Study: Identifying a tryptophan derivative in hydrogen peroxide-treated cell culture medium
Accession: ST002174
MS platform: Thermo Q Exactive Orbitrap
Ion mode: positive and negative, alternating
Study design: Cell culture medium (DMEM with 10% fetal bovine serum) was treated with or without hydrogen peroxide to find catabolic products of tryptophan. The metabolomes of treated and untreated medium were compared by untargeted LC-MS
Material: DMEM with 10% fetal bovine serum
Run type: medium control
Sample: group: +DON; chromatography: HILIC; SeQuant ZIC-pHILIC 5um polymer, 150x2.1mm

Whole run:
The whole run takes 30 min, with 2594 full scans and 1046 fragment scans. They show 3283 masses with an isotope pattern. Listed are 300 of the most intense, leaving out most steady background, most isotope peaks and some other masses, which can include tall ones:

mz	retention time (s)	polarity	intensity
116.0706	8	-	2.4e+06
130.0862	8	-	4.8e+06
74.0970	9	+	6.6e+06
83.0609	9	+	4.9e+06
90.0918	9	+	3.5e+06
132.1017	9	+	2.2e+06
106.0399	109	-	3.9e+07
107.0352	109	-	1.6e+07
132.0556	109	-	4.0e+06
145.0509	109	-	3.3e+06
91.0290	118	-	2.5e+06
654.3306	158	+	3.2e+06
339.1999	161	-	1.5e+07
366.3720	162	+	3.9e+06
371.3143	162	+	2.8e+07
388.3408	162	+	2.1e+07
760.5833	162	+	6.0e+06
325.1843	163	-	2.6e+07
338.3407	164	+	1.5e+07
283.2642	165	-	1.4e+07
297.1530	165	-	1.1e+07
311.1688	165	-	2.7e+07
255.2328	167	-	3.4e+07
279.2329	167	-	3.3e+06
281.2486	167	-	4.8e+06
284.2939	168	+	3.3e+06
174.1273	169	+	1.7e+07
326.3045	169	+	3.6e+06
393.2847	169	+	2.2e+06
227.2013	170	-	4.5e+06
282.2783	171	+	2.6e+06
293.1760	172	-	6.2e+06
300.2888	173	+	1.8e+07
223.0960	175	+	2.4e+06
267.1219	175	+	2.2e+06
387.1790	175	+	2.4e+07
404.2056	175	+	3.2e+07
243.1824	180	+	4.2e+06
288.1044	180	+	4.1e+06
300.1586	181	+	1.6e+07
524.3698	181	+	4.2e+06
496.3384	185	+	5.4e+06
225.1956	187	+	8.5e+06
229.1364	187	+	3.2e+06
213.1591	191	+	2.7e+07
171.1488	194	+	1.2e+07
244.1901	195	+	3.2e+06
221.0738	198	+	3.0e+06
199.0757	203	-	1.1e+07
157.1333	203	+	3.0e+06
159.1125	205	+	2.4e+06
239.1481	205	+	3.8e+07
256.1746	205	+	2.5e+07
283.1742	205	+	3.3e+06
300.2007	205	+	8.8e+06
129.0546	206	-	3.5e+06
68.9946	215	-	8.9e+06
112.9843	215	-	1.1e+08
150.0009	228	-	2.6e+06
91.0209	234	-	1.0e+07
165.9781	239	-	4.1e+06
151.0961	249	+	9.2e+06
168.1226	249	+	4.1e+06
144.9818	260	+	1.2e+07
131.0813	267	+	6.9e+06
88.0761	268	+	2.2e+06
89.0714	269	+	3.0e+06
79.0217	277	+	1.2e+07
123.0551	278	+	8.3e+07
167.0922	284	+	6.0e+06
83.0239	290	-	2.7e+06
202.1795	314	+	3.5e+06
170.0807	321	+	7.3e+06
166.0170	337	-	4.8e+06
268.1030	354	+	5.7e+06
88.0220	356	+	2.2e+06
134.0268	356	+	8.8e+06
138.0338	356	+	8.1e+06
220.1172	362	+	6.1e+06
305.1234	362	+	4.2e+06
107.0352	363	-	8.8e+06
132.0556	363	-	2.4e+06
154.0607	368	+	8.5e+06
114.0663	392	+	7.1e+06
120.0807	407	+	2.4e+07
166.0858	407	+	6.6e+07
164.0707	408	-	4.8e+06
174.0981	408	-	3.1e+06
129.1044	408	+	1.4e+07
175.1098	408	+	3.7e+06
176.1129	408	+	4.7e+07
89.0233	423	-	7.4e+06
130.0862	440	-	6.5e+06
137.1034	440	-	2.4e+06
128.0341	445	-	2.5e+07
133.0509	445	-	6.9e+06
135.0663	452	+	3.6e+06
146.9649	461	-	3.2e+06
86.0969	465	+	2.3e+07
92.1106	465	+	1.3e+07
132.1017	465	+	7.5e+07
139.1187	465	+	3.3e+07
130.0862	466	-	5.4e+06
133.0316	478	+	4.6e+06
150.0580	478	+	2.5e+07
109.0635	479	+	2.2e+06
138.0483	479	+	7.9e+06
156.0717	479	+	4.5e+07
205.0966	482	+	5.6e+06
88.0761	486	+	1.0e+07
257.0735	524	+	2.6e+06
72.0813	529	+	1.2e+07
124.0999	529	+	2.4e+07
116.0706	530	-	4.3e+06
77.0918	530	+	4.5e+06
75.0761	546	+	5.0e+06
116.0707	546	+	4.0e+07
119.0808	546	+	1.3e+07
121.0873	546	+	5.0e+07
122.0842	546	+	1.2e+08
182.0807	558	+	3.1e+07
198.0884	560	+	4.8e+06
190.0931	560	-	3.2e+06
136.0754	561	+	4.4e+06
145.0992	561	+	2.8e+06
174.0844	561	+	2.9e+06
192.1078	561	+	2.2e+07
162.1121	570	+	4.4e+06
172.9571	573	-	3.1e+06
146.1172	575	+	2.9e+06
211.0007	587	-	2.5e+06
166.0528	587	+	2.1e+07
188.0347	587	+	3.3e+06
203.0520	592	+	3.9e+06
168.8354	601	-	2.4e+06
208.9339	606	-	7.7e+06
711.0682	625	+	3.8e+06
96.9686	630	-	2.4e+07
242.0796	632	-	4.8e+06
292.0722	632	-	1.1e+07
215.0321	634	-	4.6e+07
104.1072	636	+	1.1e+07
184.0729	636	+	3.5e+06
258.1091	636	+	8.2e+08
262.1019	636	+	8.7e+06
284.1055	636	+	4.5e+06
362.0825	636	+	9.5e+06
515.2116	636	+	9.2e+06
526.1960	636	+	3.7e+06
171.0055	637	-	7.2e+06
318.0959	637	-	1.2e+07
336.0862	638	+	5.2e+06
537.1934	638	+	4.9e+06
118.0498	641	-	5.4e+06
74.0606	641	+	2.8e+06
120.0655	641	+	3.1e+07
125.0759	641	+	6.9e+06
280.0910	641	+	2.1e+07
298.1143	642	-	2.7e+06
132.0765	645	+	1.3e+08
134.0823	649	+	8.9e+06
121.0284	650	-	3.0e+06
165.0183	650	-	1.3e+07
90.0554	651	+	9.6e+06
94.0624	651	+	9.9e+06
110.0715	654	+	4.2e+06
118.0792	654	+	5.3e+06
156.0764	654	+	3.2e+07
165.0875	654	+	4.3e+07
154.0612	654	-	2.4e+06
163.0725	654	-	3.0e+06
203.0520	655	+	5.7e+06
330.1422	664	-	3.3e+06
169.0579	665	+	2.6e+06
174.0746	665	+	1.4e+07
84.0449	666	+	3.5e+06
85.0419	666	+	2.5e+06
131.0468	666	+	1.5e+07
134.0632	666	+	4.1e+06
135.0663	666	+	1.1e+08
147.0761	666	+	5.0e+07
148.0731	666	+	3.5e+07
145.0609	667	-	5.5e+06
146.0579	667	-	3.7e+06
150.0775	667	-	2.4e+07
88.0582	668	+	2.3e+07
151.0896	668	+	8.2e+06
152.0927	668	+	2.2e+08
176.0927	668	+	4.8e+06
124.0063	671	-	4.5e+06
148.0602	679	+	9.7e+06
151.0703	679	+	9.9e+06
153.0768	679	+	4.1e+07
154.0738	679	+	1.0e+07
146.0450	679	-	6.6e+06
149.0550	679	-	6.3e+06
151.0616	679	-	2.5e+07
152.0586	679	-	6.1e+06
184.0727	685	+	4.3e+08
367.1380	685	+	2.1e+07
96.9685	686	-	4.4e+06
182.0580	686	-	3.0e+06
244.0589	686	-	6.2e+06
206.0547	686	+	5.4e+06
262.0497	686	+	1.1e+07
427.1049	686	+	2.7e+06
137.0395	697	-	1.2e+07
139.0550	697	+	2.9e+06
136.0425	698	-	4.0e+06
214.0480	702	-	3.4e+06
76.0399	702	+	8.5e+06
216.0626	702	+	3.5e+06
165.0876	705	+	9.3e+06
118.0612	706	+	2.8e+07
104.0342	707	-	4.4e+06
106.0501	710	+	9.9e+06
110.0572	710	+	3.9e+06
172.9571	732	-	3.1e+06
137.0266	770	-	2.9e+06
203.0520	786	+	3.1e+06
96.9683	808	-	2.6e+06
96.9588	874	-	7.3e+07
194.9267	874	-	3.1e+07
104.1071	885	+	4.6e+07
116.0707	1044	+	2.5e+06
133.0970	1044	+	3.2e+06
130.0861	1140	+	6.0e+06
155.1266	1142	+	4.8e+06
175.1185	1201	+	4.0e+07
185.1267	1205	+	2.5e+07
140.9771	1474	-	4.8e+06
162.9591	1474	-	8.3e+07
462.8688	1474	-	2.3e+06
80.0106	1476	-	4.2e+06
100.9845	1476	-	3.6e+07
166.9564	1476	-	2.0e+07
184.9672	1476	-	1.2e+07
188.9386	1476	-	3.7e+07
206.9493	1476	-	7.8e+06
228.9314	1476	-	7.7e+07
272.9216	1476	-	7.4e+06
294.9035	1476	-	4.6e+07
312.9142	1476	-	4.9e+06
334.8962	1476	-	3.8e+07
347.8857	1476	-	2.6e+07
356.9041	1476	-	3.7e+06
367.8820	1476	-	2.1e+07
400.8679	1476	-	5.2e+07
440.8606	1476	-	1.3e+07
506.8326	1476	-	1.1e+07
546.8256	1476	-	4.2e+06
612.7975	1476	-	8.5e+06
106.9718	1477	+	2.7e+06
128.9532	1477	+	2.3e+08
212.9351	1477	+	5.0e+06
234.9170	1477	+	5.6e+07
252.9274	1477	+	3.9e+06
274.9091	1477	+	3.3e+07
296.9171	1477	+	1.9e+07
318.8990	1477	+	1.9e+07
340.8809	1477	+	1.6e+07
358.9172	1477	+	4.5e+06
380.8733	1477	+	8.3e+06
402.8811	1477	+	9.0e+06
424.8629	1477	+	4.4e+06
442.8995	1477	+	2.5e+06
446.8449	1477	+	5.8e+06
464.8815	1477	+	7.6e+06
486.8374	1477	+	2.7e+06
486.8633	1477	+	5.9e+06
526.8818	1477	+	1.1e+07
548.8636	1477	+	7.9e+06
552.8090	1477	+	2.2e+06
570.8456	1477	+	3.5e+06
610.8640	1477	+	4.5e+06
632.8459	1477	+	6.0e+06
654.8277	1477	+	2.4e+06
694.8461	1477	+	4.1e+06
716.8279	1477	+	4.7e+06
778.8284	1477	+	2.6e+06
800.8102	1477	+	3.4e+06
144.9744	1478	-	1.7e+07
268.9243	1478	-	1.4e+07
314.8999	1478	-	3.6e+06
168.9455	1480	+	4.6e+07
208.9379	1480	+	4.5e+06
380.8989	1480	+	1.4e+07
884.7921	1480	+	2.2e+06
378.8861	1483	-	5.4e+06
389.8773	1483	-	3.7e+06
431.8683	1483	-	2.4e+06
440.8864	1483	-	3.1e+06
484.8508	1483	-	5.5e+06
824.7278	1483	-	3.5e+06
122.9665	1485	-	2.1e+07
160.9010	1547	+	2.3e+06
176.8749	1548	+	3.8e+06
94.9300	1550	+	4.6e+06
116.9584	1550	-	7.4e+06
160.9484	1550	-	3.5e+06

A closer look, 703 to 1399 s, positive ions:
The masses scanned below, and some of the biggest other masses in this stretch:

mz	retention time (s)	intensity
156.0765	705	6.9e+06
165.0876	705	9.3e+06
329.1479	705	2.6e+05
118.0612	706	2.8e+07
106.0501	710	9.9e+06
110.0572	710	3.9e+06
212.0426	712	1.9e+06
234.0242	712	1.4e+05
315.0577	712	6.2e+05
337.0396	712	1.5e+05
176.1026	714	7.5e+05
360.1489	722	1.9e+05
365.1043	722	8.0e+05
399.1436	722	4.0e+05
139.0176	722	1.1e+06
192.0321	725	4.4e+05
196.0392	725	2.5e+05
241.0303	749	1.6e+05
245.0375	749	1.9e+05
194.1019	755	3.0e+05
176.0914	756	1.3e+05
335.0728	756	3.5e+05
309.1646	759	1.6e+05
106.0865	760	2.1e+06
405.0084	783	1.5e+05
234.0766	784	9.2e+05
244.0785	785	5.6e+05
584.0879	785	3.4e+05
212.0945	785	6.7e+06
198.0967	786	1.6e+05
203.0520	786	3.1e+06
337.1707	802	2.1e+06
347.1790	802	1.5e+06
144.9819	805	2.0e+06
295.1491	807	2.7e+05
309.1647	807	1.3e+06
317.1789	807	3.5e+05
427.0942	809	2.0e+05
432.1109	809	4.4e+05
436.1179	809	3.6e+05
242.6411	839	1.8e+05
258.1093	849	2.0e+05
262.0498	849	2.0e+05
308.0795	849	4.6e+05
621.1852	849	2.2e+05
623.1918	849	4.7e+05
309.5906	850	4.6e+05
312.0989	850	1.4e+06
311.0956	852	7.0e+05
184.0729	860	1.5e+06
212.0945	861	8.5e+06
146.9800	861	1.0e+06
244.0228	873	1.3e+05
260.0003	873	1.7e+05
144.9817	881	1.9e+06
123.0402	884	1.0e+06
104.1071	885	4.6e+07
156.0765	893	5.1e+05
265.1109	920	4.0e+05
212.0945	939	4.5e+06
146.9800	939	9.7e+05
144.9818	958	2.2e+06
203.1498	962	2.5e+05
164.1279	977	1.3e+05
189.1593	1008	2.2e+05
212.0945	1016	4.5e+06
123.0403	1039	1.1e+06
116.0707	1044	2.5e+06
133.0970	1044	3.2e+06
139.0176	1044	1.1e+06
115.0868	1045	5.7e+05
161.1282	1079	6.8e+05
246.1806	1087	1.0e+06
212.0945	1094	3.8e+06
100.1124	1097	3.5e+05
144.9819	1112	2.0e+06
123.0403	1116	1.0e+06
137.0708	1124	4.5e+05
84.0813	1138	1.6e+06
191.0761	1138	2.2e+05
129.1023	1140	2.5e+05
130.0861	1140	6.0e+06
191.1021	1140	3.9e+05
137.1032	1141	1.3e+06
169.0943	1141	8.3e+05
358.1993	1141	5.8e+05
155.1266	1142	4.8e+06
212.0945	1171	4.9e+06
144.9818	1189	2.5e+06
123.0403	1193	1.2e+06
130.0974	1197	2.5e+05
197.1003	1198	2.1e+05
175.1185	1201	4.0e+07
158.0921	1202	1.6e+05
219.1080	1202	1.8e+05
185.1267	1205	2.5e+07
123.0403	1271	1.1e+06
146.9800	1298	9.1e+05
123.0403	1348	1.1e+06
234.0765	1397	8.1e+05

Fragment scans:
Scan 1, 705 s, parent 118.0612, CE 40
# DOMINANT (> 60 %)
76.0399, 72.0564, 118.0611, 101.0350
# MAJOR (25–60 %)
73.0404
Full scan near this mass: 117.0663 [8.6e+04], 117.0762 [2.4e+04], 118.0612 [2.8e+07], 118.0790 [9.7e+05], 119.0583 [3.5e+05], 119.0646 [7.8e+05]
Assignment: Likely formula C3H7N3O2 ([M+H]+, ion C3H8N3O2+). Class: Carboxylic acids and derivatives.
Annotated peaks:
- m/z 118.0611 precursor
- m/z 101.0350 C3H5N2O2+ loss of NH3
- m/z 76.0399 C2H6NO2+ loss of CH2N2
- m/z 73.0404 C2H5N2O+ loss of CH3NO

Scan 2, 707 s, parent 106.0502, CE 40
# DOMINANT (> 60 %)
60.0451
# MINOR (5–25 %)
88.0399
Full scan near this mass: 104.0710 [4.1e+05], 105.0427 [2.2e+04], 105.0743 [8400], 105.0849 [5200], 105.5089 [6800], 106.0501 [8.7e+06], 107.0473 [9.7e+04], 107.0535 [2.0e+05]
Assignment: C3H7NO3, seen as [M+H]+; assigned to SERINE, NC(CO)C(=O)O. Class: Carboxylic acids and derivatives.
Possible structures for C3H7NO3 [M+H]+ (probability):
- SERINE, NC(CO)C(=O)O: 92%
- something else: 8%
Annotated peaks:
- m/z 88.0399 C3H6NO2+ loss of H2O
- m/z 60.0451 C2H6NO+ loss of CH2O2

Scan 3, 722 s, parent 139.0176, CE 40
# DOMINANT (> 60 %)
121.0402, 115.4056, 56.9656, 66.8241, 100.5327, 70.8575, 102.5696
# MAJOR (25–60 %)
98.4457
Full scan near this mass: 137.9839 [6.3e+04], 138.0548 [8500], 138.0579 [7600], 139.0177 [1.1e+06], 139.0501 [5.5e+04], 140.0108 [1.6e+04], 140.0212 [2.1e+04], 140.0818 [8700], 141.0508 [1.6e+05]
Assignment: Probably not a sample metabolite as such: calcium adduct ion, CaC4H7N2O+.

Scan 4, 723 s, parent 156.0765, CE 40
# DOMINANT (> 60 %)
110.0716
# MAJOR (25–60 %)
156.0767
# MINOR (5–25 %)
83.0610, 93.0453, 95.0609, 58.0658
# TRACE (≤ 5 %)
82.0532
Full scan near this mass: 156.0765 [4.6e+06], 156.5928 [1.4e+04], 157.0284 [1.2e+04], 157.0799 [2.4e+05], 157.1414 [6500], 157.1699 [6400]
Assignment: [M+H]+, C6H9N3O2, NC(Cc1cnc[nH]1)C(=O)O, histidine [level 2].
Annotated peaks:
- m/z 156.0767 precursor
- m/z 110.0716 C5H8N3+ histidine immonium
- m/z 95.0609 C5H7N2+ loss of CH3NO2
- m/z 93.0453 C5H5N2+ loss of CH5NO2
- m/z 83.0610 C4H7N2+ (*Cc1cnc[nH]1)

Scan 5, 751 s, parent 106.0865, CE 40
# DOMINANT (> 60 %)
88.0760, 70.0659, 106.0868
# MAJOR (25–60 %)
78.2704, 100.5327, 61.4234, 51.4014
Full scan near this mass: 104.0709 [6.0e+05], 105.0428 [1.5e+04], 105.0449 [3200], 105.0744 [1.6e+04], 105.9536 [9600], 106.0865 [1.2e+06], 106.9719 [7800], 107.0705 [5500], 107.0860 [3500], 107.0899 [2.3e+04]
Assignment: C4H11NO2, seen as [M+H]+; assigned to Diethanolamine, OCCNCCO.

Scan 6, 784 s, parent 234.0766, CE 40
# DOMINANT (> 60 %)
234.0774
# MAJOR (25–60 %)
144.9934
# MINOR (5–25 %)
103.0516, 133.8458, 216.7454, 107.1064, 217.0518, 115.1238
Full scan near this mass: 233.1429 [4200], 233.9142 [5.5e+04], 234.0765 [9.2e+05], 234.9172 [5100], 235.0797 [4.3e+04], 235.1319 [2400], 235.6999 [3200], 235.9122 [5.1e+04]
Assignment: The ion is C7H17NNaO4S+. Another ion of the same compound would help confirm this.
Annotated peaks:
- m/z 234.0774 precursor
- m/z 217.0518 C7H14NaO4S+ loss of NH3
- m/z 144.9934 C3H6NaO3S+ loss of C4H11NO

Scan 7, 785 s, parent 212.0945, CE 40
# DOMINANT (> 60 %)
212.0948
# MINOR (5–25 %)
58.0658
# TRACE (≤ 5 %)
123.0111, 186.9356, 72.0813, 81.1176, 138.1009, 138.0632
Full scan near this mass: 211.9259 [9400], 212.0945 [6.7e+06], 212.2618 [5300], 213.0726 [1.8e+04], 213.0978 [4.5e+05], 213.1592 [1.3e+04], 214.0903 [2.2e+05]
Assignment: Tentative composition C7H18NO4S+.
Possible structures for C7H17NO4S [M+H]+ (probability):
- C[N+](C)(CCO)CCCS(=O)(=O)[O-]: 28%
- something else: 72%
Annotated peaks:
- m/z 212.0948 precursor
- m/z 123.0111 C3H7O3S+ loss of C4H11NO
- m/z 72.0813 C4H10N+
- m/z 58.0658 C3H8N+

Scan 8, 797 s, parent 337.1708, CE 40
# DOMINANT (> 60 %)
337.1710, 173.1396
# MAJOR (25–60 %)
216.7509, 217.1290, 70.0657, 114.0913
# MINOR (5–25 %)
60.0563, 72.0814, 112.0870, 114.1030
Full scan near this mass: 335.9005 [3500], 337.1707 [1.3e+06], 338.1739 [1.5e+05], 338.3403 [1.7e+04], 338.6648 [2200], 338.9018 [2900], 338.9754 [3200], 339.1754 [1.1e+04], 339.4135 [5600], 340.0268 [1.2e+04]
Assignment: Tentative composition C12H25N4O7+.
Annotated peaks:
- m/z 337.1710 precursor
- m/z 173.1396 C7H17N4O+
- m/z 114.1030 C5H12N3+
- m/z 114.0913 C6H12NO+
- m/z 112.0870 C5H10N3+
- m/z 72.0814 C4H10N+
- m/z 70.0657 C4H8N+

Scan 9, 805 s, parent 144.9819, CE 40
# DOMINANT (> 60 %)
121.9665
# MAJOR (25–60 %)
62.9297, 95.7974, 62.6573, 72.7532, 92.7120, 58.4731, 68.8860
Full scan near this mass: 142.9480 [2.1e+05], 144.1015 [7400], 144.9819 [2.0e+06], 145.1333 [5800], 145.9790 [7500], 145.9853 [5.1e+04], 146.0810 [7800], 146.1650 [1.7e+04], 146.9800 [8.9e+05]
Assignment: Reads as inorganic or metal-containing ion. This scan alone may not settle the call.

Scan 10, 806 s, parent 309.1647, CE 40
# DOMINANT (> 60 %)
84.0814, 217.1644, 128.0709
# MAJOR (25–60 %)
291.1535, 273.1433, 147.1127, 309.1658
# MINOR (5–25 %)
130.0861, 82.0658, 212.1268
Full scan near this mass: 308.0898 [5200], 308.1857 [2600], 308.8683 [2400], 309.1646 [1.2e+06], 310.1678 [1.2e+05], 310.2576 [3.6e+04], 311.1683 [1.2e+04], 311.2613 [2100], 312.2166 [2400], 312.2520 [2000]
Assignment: Likely formula C12H24N2O7 ([M+H]+, ion C12H25N2O7+).
Possible structures for C12H24N2O7 [M+H]+ (probability):
- fructosyl-lysine, NC(CCCCNCC(=O)C(O)C(O)C(O)CO)C(=O)O: 24%
- NC(CCCCNC(C=O)C(O)C(O)C(O)CO)C(=O)O: 4%
- something else: 72%
Annotated peaks:
- m/z 309.1658 precursor
- m/z 147.1127 C6H15N2O2+
- m/z 130.0861 C6H12NO2+
- m/z 128.0709 C6H10NO2+
- m/z 84.0814 C5H10N+
- m/z 82.0658 C5H8N+

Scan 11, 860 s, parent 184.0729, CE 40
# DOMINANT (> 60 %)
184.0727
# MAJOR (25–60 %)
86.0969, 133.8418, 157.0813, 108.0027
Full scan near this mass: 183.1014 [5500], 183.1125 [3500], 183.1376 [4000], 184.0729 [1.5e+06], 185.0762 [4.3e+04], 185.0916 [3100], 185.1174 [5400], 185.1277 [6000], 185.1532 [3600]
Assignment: The ion is C5H15NO4P+.

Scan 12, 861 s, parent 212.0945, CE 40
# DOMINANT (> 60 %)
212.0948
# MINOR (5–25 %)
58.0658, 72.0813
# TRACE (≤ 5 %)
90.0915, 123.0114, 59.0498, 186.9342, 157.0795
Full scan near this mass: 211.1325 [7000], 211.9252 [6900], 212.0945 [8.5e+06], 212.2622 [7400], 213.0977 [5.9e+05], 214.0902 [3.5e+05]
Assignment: The ion is C7H18NO4S+.
Annotated peaks:
- m/z 212.0948 precursor
- m/z 123.0114 C3H7O3S+ loss of C4H11NO
- m/z 90.0915 C4H12NO+
- m/z 72.0813 C4H10N+
- m/z 59.0498 C3H7O+
- m/z 58.0658 C3H8N+

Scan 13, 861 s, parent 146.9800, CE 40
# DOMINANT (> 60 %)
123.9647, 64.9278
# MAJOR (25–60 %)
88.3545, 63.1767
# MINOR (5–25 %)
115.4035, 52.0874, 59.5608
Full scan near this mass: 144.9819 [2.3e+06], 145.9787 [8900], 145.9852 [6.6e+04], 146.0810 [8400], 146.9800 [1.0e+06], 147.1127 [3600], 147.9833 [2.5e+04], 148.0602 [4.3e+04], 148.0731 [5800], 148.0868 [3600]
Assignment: Reads as inorganic or metal-containing ion.

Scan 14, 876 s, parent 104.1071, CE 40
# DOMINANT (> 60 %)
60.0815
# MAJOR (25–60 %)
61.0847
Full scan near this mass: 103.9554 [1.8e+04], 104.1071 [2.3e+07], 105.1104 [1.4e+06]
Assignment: [M]+ of C5H14NO; probably Choline, C[N+](C)(C)CCO or a near isomer. Class: Organonitrogen compounds.
Possible structures for C5H14NO [M]+ (probability):
- Choline, C[N+](C)(C)CCO: 46%
- something else: 54%
Annotated peaks:
- m/z 60.0815 C3H10N+ loss of C2H4O

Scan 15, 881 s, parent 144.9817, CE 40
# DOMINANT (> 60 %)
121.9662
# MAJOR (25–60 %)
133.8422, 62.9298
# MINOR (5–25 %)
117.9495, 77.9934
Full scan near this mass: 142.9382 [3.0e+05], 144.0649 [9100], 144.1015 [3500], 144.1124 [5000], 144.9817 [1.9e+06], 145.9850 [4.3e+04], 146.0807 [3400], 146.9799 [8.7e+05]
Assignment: Reads as inorganic or metal-containing ion.

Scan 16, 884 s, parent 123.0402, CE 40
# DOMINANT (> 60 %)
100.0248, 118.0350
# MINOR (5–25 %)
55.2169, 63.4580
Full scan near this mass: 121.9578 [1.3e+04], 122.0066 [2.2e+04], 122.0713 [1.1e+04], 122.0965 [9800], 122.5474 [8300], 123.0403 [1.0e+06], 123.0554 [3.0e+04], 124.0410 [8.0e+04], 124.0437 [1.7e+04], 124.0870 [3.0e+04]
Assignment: Probably not a sample metabolite as such: magnesium adduct ion, MgC4H7N2O+. This scan alone may not settle the call.

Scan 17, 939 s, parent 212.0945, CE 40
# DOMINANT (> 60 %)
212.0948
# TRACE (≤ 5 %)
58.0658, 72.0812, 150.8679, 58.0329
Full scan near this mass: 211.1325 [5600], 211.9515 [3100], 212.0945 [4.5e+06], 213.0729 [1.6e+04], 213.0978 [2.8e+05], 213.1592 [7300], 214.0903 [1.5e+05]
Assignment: Likely formula C7H17NO4S ([M+H]+, ion C7H18NO4S+).
Possible structures for C7H17NO4S [M+H]+ (probability):
- C[N+](C)(CCO)CCCS(=O)(=O)[O-]: 43%
- something else: 57%
Annotated peaks:
- m/z 212.0948 precursor
- m/z 72.0812 C4H10N+
- m/z 58.0658 C3H8N+

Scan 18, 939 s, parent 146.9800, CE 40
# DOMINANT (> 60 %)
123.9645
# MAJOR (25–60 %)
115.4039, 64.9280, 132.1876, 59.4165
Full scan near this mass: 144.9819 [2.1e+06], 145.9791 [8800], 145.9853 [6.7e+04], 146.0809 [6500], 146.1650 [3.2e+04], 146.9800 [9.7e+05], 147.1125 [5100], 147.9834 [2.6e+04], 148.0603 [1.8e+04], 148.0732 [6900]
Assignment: Reads as inorganic or metal-containing ion.

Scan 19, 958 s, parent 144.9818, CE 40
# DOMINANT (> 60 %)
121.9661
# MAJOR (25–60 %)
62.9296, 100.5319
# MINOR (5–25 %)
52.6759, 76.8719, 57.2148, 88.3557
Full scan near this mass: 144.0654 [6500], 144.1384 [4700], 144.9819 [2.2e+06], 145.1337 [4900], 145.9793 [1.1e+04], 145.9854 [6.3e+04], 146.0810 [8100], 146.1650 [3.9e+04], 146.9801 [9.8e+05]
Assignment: Reads as inorganic or metal-containing ion. This scan alone may not settle the call.

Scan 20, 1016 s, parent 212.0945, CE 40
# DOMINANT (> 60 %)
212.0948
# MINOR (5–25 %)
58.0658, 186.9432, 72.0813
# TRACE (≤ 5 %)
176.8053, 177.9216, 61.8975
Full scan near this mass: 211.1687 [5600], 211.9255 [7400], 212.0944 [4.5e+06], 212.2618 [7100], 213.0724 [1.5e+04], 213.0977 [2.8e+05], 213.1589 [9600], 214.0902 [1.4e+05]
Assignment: Tentatively C[N+](C)(CCO)CCCS(=O)(=O)[O-] (C7H17NO4S, [M+H]+).

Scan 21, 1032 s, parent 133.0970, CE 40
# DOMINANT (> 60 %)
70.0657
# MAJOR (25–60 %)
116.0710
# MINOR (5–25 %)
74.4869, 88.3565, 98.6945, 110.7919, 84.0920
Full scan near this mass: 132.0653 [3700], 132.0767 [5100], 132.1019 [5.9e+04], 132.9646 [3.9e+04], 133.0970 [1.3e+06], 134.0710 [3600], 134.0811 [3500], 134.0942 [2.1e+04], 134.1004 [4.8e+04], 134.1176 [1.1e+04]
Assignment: Likely formula C5H12N2O2 ([M+H]+, ion C5H13N2O2+).
Possible structures for C5H12N2O2 [M+H]+ (probability):
- Ornithine, NCCCC(N)C(=O)O: 27%
- something else: 73%
Annotated peaks:
- m/z 116.0710 C5H10NO2+ loss of NH3
- m/z 70.0657 C4H8N+ loss of CH5NO2

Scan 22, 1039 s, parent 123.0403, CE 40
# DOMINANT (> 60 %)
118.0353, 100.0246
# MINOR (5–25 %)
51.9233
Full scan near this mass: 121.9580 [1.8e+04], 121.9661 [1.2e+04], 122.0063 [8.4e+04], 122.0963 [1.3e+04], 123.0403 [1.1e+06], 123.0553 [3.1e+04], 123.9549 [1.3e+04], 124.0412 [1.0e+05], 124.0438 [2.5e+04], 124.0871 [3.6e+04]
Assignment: Probably not a sample metabolite as such: magnesium adduct ion, MgC4H7N2O+. This scan alone may not settle the call.

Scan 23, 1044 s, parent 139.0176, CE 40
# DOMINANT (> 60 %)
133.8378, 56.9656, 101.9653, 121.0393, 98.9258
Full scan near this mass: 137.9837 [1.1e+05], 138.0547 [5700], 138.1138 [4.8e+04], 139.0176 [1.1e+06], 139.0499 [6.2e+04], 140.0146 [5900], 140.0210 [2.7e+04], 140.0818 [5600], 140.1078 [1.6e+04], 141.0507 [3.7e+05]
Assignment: Reads as inorganic or metal-containing ion.

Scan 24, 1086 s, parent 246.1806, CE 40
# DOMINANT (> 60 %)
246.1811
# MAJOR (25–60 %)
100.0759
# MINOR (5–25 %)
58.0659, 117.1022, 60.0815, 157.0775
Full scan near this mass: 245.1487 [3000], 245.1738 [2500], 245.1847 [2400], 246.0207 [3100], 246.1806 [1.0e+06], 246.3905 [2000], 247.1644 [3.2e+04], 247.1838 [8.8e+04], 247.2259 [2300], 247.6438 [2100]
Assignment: The ion is C11H24N3O3+.
Possible structures for C11H24N3O3 [M]+ (probability):
- C[N+](C)(C)CC(=O)NCCCCC(N)C(=O)O: 48%
- C[N+](C)(C)CC(=O)NC(CCCCN)C(=O)O (in silico): 4%
- something else: 48%
Annotated peaks:
- m/z 246.1811 precursor
- m/z 117.1022 C5H13N2O+
- m/z 100.0759 C5H10NO+
- m/z 60.0815 C3H10N+
- m/z 58.0659 C3H8N+

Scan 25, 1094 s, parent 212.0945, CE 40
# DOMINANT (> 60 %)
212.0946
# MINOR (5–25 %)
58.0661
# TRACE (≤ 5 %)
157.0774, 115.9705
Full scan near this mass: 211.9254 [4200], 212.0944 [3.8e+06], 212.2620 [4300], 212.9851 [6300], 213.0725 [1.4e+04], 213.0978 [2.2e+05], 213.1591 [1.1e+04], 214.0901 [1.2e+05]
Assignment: Likely formula C7H17NO4S ([M+H]+, ion C7H18NO4S+). This scan alone may not settle the call.
Possible structures for C7H17NO4S [M+H]+ (probability):
- C[N+](C)(CCO)CCCS(=O)(=O)[O-]: 37%
- something else: 63%
Annotated peaks:
- m/z 212.0946 precursor
- m/z 58.0661 C3H8N+

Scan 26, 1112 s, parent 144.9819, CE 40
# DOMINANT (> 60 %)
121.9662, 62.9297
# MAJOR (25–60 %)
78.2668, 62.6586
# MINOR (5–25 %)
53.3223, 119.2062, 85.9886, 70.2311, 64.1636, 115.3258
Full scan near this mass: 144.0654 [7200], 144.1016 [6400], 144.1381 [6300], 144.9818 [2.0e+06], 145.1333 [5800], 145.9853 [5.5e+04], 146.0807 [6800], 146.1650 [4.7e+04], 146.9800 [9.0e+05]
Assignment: Reads as inorganic or metal-containing ion. This scan alone may not settle the call.

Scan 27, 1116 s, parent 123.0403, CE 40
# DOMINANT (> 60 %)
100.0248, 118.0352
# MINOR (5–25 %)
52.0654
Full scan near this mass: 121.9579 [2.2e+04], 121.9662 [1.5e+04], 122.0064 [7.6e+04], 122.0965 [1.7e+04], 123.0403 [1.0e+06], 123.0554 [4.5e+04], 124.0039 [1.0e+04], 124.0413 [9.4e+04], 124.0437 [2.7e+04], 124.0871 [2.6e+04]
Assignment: Probably not a sample metabolite as such: magnesium adduct ion, MgC4H7N2O+. This scan alone may not settle the call.

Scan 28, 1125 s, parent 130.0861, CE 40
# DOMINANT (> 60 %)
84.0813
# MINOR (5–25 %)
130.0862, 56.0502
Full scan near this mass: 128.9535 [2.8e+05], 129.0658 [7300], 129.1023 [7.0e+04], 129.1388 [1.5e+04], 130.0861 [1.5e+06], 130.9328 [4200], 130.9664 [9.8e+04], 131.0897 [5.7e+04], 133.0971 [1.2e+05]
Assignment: Tentatively Pipecolic acid, O=C(O)C1CCCCN1 (C6H11NO2, [M+H]+). Class: Carboxylic acids and derivatives.
Possible structures for C6H11NO2 [M+H]+ (probability):
- Pipecolic acid, O=C(O)C1CCCCN1: 67%
- something else: 33%
Annotated peaks:
- m/z 130.0862 precursor
- m/z 84.0813 C5H10N+ loss of CH2O2
- m/z 56.0502 C3H6N+ loss of C3H6O2

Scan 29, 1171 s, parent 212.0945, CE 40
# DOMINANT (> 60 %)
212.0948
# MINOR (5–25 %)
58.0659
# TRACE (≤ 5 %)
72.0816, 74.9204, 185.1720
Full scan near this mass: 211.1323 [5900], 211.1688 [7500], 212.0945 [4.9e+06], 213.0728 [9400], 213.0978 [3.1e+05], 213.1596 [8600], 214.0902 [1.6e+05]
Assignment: Tentatively C[N+](C)(CCO)CCCS(=O)(=O)[O-] (C7H17NO4S, [M+H]+).
Possible structures for C7H17NO4S [M+H]+ (probability):
- C[N+](C)(CCO)CCCS(=O)(=O)[O-]: 52%
- something else: 48%
Annotated peaks:
- m/z 212.0948 precursor
- m/z 72.0816 C4H10N+
- m/z 58.0659 C3H8N+

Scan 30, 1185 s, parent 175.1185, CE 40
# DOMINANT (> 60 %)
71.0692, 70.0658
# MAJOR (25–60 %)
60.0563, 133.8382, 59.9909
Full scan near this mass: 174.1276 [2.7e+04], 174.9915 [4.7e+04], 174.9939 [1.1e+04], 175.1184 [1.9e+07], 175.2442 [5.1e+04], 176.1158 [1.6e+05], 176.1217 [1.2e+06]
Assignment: Tentative composition C6H15N4O2+. Some main peaks are unassigned, so the spectrum may be mixed.

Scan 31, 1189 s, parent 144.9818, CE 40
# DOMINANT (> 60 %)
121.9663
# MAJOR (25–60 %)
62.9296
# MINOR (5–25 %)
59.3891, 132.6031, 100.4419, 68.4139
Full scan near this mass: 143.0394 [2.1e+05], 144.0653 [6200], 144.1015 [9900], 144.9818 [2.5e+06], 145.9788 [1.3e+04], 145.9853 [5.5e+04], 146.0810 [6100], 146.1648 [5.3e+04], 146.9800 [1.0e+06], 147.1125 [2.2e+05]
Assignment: Reads as inorganic or metal-containing ion.

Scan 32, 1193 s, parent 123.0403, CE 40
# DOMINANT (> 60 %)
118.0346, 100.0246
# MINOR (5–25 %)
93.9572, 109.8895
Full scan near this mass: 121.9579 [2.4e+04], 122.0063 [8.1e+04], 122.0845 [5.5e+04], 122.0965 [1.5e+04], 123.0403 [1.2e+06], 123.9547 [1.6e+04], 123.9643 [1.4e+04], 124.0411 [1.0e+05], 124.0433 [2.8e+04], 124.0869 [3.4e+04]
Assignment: Probably not a sample metabolite as such: magnesium adduct ion, MgC4H7N2O+. This scan alone may not settle the call.

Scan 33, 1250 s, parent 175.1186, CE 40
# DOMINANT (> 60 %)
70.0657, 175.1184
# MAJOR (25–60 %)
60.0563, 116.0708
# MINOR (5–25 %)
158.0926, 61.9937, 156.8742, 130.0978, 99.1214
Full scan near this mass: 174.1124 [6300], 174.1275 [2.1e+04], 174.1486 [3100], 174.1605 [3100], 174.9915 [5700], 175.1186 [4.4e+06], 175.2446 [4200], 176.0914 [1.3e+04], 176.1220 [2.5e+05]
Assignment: [M+H]+ of Arginine (C6H14N4O2); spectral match. N(CCCC(N)C(=O)O)C(=N)N A positional isomer or stereoisomer could give the same spectrum.
Annotated peaks:
- m/z 175.1184 precursor
- m/z 158.0926 C6H12N3O2+ loss of NH3
- m/z 130.0978 C5H12N3O+ loss of CH3NO
- m/z 116.0708 C5H10NO2+ (*CCCC(N)C(=O)O)
- m/z 70.0657 C4H8N+

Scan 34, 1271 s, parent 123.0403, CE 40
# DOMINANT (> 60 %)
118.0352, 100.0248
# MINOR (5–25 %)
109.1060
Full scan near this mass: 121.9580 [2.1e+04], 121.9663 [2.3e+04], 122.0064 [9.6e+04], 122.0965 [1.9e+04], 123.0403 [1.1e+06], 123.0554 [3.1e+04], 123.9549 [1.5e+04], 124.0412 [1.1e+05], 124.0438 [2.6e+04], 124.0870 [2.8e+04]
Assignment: Probably not a sample metabolite as such: magnesium adduct ion, MgC4H7N2O+. This scan alone may not settle the call.

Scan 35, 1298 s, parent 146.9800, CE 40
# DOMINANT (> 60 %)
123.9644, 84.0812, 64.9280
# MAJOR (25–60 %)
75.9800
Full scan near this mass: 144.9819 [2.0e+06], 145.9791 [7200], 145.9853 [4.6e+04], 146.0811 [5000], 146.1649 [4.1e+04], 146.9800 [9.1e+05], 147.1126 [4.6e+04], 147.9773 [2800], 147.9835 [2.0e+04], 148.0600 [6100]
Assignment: Reads as inorganic or metal-containing ion.

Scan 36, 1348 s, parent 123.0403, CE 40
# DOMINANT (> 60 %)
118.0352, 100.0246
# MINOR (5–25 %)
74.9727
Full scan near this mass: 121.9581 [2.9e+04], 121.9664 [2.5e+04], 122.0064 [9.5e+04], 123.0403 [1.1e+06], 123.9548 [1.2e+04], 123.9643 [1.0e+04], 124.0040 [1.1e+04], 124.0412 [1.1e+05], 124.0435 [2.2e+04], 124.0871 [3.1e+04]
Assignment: Probably not a sample metabolite as such: magnesium adduct ion, MgC4H7N2O+. This scan alone may not settle the call.

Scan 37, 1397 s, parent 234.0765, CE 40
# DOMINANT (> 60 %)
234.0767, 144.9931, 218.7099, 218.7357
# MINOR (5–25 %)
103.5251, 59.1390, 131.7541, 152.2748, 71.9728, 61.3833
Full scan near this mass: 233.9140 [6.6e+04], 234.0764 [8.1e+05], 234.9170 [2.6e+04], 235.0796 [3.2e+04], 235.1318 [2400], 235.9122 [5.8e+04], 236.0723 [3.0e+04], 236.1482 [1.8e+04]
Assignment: The ion is C7H17NNaO4S+. Another ion of the same compound would help confirm this. Some main peaks are unassigned, so the spectrum may be mixed.

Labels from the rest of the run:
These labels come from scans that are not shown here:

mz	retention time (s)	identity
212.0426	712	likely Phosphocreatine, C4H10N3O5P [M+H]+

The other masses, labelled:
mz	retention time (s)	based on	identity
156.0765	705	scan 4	putatively histidine, C6H9N3O2 [M+H]+
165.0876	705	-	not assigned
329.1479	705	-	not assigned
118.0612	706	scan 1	probably C3H7N3O2 [M+H]+
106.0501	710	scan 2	SERINE, C3H7NO3 [M+H]+
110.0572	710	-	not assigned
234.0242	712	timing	probably [M+Na]+ of the molecule that gives 212.0426 (likely Phosphocreatine)
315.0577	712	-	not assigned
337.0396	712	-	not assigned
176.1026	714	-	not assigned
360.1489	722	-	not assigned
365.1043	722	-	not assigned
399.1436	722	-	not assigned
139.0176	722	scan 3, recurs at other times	probably a calcium adduct ion (perhaps background, or a peak's tail)
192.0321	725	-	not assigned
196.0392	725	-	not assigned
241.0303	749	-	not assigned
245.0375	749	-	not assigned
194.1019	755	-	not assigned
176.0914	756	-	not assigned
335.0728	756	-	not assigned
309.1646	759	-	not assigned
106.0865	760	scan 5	likely Diethanolamine, C4H11NO2 [M+H]+, usually a lab contaminant
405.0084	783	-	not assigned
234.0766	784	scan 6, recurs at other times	probably C7H17NNaO4S+ (perhaps background, or a peak's tail)
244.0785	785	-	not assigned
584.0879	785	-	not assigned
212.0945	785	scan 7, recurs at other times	tentatively C7H18NO4S+ (perhaps background, or a peak's tail)
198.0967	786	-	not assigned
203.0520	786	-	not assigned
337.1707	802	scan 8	tentatively C12H25N4O7+
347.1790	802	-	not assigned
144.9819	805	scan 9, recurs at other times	probably an inorganic or metal-containing ion (perhaps background, or a peak's tail)
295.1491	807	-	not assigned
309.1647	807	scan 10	probably C12H24N2O7 [M+H]+
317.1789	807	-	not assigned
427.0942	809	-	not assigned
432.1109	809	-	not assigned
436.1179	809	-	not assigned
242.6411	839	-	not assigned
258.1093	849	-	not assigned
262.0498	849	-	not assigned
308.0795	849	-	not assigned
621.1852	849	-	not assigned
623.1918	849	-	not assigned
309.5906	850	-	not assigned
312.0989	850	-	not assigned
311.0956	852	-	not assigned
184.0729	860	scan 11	probably C5H15NO4P+
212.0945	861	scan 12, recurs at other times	C7H18NO4S+ (perhaps background, or a peak's tail)
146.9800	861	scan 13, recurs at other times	probably an inorganic or metal-containing ion (perhaps background, or a peak's tail)
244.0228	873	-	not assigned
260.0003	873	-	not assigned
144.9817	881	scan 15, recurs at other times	probably an inorganic or metal-containing ion (perhaps background, or a peak's tail)
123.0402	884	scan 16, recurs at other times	probably a magnesium adduct ion (perhaps background, or a peak's tail)
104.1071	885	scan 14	likely Choline or an isomer, C5H14NO [M]+
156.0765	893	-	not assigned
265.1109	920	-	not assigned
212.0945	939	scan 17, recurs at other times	probably C7H17NO4S [M+H]+ (perhaps background, or a peak's tail)
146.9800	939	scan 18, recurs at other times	probably an inorganic or metal-containing ion (perhaps background, or a peak's tail)
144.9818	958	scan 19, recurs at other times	probably an inorganic or metal-containing ion (perhaps background, or a peak's tail)
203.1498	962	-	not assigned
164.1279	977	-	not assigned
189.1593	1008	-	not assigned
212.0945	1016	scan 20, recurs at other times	tentatively C[N+](C)(CCO)CCCS(=O)(=O)[O-], C7H17NO4S [M+H]+, usually a lab contaminant (perhaps background, or a peak's tail)
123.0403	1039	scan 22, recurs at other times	probably a magnesium adduct ion (perhaps background, or a peak's tail)
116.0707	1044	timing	probably [M+H-NH3]+ of the molecule that gives 133.0970 (C5H12N2O2)
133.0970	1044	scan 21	probably C5H12N2O2 [M+H]+
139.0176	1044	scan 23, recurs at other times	probably an inorganic or metal-containing ion (perhaps background, or a peak's tail)
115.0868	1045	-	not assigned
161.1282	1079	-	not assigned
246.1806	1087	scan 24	C11H24N3O3+
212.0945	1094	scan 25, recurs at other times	probably C7H17NO4S [M+H]+ (perhaps background, or a peak's tail)
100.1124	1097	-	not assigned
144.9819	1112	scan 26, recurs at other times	probably an inorganic or metal-containing ion (perhaps background, or a peak's tail)
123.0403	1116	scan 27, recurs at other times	probably a magnesium adduct ion (perhaps background, or a peak's tail)
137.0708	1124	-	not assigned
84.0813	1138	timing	probably an in-source fragment of the molecule that gives 130.0861 (tentatively Pipecolic acid)
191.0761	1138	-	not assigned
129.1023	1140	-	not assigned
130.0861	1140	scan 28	tentatively Pipecolic acid, C6H11NO2 [M+H]+
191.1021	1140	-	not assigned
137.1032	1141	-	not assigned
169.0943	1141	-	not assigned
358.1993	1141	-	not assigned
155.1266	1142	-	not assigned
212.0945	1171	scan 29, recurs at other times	tentatively C[N+](C)(CCO)CCCS(=O)(=O)[O-], C7H17NO4S [M+H]+, usually a lab contaminant (perhaps background, or a peak's tail)
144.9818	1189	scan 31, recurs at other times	probably an inorganic or metal-containing ion (perhaps background, or a peak's tail)
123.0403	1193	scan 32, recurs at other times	probably a magnesium adduct ion (perhaps background, or a peak's tail)
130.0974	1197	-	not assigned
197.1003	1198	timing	probably [M+Na]+ of the molecule that gives 175.1185 (putatively Arginine)
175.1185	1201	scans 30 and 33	putatively Arginine, C6H14N4O2 [M+H]+
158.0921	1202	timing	probably [M+H-NH3]+ of the molecule that gives 175.1185 (putatively Arginine)
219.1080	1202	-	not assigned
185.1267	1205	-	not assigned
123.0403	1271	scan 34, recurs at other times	probably a magnesium adduct ion (perhaps background, or a peak's tail)
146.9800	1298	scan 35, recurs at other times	probably an inorganic or metal-containing ion (perhaps background, or a peak's tail)
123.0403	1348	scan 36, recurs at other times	probably a magnesium adduct ion (perhaps background, or a peak's tail)
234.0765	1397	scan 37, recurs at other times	probably C7H17NNaO4S+ (the spectrum may be mixed) (perhaps background, or a peak's tail)

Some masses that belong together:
- At 712 s, 2 masses probably come from one molecule, likely Phosphocreatine (C4H10N3O5P): 212.0426 [M+H]+ and 234.0242 [M+Na]+.
- At 1044 s, 2 masses probably come from one molecule, C5H12N2O2: 133.0970 [M+H]+ and 116.0707 [M+H-NH3]+.
- At 1140 s, 2 masses probably come from one molecule, tentatively Pipecolic acid (C6H11NO2): 130.0861 [M+H]+ and 84.0813 fragment.
- At 1201 s, 3 masses probably come from one molecule, putatively Arginine (C6H14N4O2): 175.1185 [M+H]+, 197.1003 [M+Na]+ and 158.0921 [M+H-NH3]+.